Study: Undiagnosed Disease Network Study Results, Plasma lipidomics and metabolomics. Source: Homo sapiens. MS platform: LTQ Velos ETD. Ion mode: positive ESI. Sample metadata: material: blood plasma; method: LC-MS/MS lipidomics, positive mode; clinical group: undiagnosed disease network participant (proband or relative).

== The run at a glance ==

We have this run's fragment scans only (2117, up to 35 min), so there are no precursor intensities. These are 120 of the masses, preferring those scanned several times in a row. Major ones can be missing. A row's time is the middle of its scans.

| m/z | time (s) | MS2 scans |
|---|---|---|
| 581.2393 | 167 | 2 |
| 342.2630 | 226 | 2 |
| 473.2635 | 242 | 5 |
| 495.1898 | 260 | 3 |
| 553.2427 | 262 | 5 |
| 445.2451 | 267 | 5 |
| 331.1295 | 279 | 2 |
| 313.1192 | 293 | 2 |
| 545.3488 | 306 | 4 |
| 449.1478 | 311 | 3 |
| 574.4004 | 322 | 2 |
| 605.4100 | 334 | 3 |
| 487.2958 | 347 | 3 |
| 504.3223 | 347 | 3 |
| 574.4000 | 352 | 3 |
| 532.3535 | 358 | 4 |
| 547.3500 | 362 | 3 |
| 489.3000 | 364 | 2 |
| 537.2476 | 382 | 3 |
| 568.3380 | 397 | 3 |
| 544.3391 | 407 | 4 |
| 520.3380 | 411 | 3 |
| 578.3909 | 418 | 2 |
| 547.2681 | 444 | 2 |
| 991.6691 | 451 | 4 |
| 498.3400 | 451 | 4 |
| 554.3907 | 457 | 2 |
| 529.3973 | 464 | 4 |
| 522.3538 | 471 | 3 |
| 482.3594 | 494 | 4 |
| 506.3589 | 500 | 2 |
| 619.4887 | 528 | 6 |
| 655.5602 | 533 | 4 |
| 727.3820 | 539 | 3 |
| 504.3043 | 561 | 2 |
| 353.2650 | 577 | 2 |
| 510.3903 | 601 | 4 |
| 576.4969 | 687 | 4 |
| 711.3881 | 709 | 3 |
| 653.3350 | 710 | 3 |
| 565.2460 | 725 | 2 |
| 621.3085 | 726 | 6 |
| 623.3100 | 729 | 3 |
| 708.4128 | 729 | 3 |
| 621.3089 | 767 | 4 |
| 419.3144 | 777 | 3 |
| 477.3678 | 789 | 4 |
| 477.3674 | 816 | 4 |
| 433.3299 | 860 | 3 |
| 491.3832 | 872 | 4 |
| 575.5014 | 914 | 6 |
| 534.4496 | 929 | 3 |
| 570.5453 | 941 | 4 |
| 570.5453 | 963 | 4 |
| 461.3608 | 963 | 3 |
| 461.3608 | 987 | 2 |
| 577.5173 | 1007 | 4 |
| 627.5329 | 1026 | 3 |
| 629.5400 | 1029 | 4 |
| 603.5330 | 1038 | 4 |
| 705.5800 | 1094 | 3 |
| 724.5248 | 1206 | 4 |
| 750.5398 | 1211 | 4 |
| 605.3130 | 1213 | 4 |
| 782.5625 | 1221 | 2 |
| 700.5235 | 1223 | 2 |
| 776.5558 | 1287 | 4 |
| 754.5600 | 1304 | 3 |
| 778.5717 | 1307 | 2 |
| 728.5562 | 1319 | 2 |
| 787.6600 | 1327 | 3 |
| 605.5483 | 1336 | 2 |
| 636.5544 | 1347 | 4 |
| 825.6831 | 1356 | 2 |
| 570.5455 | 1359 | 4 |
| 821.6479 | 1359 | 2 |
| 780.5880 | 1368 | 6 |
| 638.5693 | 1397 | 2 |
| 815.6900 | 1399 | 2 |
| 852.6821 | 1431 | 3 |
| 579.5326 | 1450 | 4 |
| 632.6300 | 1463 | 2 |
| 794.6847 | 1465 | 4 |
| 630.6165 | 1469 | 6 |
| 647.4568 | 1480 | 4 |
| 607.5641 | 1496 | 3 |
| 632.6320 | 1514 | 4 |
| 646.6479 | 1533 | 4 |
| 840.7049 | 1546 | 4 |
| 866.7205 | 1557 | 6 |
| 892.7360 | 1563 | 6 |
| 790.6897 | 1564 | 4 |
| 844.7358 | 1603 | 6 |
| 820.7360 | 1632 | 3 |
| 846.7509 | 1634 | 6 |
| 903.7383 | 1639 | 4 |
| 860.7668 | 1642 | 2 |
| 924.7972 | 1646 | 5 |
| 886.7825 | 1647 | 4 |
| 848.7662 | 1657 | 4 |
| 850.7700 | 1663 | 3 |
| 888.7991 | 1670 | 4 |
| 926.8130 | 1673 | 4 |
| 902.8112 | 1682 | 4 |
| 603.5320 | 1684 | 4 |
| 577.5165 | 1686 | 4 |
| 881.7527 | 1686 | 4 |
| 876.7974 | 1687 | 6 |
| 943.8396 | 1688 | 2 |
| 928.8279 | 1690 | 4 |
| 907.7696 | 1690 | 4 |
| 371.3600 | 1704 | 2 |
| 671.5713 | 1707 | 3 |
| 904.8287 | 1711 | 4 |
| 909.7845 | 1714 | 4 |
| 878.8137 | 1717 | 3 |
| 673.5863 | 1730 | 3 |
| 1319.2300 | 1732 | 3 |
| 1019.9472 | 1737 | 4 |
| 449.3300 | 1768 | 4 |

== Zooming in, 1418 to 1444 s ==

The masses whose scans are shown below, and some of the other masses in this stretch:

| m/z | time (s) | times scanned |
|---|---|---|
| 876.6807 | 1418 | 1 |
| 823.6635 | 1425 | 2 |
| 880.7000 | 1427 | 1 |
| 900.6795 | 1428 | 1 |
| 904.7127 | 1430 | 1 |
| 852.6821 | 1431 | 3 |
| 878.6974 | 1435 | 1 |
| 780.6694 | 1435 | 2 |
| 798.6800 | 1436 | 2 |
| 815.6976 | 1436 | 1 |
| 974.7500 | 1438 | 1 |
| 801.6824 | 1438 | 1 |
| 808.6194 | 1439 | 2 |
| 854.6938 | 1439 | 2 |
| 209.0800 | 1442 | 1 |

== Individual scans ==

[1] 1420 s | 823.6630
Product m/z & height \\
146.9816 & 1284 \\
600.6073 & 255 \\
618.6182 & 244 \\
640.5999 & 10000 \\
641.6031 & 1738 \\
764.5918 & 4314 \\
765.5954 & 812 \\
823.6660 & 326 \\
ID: Likely formula C46H93N2O6P ([M+Na]+, ion C46H93N2NaO6P+). Confidence 0.91. Likely class: Sphingolipids.
Assigned peaks: 823.6660 = precursor | 764.5918 = C43H84NNaO6P+ loss of C3H9N | 146.9816 = C2H5NaO4P+

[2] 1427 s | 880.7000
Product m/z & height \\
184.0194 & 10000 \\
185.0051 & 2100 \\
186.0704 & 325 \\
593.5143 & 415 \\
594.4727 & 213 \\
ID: Ion formula probably C52H97NO7P+. What was isolated is the M+2 isotope of that ion.

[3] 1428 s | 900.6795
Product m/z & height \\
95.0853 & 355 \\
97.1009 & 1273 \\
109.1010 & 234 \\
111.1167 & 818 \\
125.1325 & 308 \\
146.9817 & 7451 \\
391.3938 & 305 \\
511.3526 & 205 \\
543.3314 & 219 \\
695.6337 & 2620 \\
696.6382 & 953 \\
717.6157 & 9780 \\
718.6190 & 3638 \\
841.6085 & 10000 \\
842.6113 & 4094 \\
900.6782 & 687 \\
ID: Likely formula C52H96NO7P ([M+Na]+, ion C52H96NNaO7P+). Confidence 0.96. Likely class: Glycerophospholipids.
Assigned peaks: 900.6782 = precursor | 841.6085 = C49H87NaO7P+ loss of C3H9N | 695.6337 = C47H83O3+ | 146.9817 = C2H5NaO4P+ | 111.1167 = C8H15+ | 97.1009 = C7H13+

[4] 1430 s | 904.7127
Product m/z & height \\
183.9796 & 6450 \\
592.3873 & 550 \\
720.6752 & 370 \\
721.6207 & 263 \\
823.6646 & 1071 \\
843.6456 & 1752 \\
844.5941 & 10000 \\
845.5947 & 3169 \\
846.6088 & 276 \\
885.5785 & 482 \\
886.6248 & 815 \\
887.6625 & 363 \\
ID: Ion formula probably C54H99NO7P+. This scan alone may not settle the call. Much of the strong signal is not assigned to this ion.

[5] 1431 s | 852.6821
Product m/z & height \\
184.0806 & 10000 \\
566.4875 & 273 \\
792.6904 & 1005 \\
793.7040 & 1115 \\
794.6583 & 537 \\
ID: Ion formula probably C50H95NO7P+. This scan alone may not settle the call.

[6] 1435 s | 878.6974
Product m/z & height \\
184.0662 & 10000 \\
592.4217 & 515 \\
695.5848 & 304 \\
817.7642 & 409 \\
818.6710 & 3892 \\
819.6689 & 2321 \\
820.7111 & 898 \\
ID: Ion formula probably C52H97NO7P+. This scan alone may not settle the call.

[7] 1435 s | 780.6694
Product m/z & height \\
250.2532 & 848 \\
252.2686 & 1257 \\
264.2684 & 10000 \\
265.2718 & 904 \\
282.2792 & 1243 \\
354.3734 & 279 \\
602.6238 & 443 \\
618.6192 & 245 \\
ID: Likely formula C47H91NO8 ([M+H-H2O]+, ion C47H90NO7+). Confidence 0.99. Likely class: Sphingolipids.
Assigned peaks: 602.6238 = C41H80NO+ | 282.2792 = C18H36NO+ | 264.2684 = C18H34N+ | 252.2686 = C17H34N+ | 250.2532 = C17H32N+

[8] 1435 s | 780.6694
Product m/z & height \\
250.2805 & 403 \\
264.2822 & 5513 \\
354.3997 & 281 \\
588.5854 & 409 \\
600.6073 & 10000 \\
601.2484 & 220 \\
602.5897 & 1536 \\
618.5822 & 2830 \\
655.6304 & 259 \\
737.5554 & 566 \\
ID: A weak lead: HexCer 41:1;O2, C47H91NO8, [M+H-H2O]+. Confidence 0.60.
Assigned peaks: 618.5822 = C40H76NO3+ | 600.6073 = C41H78NO+

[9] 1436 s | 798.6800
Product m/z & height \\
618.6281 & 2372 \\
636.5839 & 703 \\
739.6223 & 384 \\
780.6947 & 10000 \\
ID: Ion formula probably C47H92NO8+. Much of the strong signal is not assigned to this ion.

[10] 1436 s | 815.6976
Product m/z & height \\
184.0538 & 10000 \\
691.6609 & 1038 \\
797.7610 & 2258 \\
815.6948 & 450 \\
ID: Ion formula probably C47H96N2O6P+.

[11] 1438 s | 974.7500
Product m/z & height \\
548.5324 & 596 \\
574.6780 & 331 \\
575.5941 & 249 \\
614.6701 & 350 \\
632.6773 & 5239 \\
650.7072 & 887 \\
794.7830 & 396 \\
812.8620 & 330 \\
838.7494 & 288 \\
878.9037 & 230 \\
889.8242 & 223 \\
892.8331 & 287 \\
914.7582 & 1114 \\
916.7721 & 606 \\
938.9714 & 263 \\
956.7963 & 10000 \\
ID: Ion formula probably C54H104NO13+. This scan alone may not settle the call.

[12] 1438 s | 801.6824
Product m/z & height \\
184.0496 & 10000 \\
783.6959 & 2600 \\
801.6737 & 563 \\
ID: Probably SM 41:1;O2, C46H93N2O6P, as [M+H]+. This scan alone may not settle the call. Confidence 0.79.

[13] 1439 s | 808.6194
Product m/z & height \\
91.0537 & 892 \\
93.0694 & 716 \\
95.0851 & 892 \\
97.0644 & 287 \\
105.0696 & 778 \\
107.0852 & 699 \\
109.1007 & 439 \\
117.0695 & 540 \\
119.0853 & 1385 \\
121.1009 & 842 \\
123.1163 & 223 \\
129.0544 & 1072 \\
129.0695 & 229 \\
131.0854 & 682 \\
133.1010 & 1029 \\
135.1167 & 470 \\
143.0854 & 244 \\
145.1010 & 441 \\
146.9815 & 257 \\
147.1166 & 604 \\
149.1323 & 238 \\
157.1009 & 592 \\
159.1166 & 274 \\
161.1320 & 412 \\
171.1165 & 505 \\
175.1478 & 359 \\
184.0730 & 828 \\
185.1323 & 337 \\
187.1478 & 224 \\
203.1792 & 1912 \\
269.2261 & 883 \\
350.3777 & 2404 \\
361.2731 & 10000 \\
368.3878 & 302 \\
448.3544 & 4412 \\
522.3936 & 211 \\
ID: The ion is C47H87NO7P+. Confidence 0.99. Likely class: Glycerophospholipids.
Assigned peaks: 448.3544 = C24H51NO4P+ | 361.2731 = C23H37O3+ | 350.3777 = C24H48N+ | 269.2261 = C20H29+ | 203.1792 = C15H23+ | 184.0730 = C5H15NO4P+ | 171.1165 = C13H15+ | 161.1320 = C12H17+ | 157.1009 = C12H13+ | 147.1166 = C11H15+ | 145.1010 = C11H13+ | 135.1167 = C10H15+ | 133.1010 = C10H13+ | 131.0854 = C10H11+ | 129.0544 = C6H9O3+ | 121.1009 = C9H13+ | 119.0853 = C9H11+ | 117.0695 = C9H9+ | 109.1007 = C8H13+ | 107.0852 = C8H11+ | 105.0696 = C8H9+ | 95.0851 = C7H11+ | 93.0694 = C7H9+ | 91.0537 = C7H7+

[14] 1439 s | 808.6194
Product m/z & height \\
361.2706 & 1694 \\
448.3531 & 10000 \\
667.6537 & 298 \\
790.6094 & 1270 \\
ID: The ion is C47H87NO7P+. Confidence 0.97. Likely class: Glycerophospholipids. This scan alone may not settle the call.
Assigned peaks: 790.6094 = C47H85NO6P+ loss of H2O | 448.3531 = C24H51NO4P+

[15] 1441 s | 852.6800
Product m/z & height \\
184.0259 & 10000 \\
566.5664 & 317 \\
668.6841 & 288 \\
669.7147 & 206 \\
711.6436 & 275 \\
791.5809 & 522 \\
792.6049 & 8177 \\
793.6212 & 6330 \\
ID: Ion formula probably C50H95NO7P+. This scan alone may not settle the call.

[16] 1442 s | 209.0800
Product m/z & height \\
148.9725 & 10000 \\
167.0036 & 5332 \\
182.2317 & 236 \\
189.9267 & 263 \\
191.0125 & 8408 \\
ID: Likely siloxane background ion. This scan alone may not settle the call. Confidence 0.93.

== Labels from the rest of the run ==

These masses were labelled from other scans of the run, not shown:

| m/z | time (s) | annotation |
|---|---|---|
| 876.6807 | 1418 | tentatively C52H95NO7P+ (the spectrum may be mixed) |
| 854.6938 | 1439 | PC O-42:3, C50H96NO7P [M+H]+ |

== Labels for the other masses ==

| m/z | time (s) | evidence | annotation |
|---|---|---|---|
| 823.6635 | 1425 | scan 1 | probably C46H93N2O6P [M+Na]+ |
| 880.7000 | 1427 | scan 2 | perhaps an isotope peak of C52H97NO7P+ |
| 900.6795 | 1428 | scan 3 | probably C52H96NO7P [M+Na]+ |
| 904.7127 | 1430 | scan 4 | tentatively C54H99NO7P+ (the spectrum may be mixed) |
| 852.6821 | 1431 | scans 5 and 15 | tentatively C50H95NO7P+ |
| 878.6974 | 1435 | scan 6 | tentatively C52H97NO7P+ |
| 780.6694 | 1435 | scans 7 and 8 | tentatively HexCer 41:1;O2, C47H91NO8 [M+H-H2O]+ |
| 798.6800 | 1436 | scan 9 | tentatively C47H92NO8+ (the spectrum may be mixed) |
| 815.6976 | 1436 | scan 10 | tentatively C47H96N2O6P+ |
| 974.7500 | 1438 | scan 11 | tentatively C54H104NO13+ |
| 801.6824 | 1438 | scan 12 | likely SM 41:1;O2, C46H93N2O6P [M+H]+ |
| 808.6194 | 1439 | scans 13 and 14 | C47H87NO7P+ |
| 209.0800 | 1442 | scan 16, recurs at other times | probably a siloxane background ion (perhaps background, or a peak's tail) |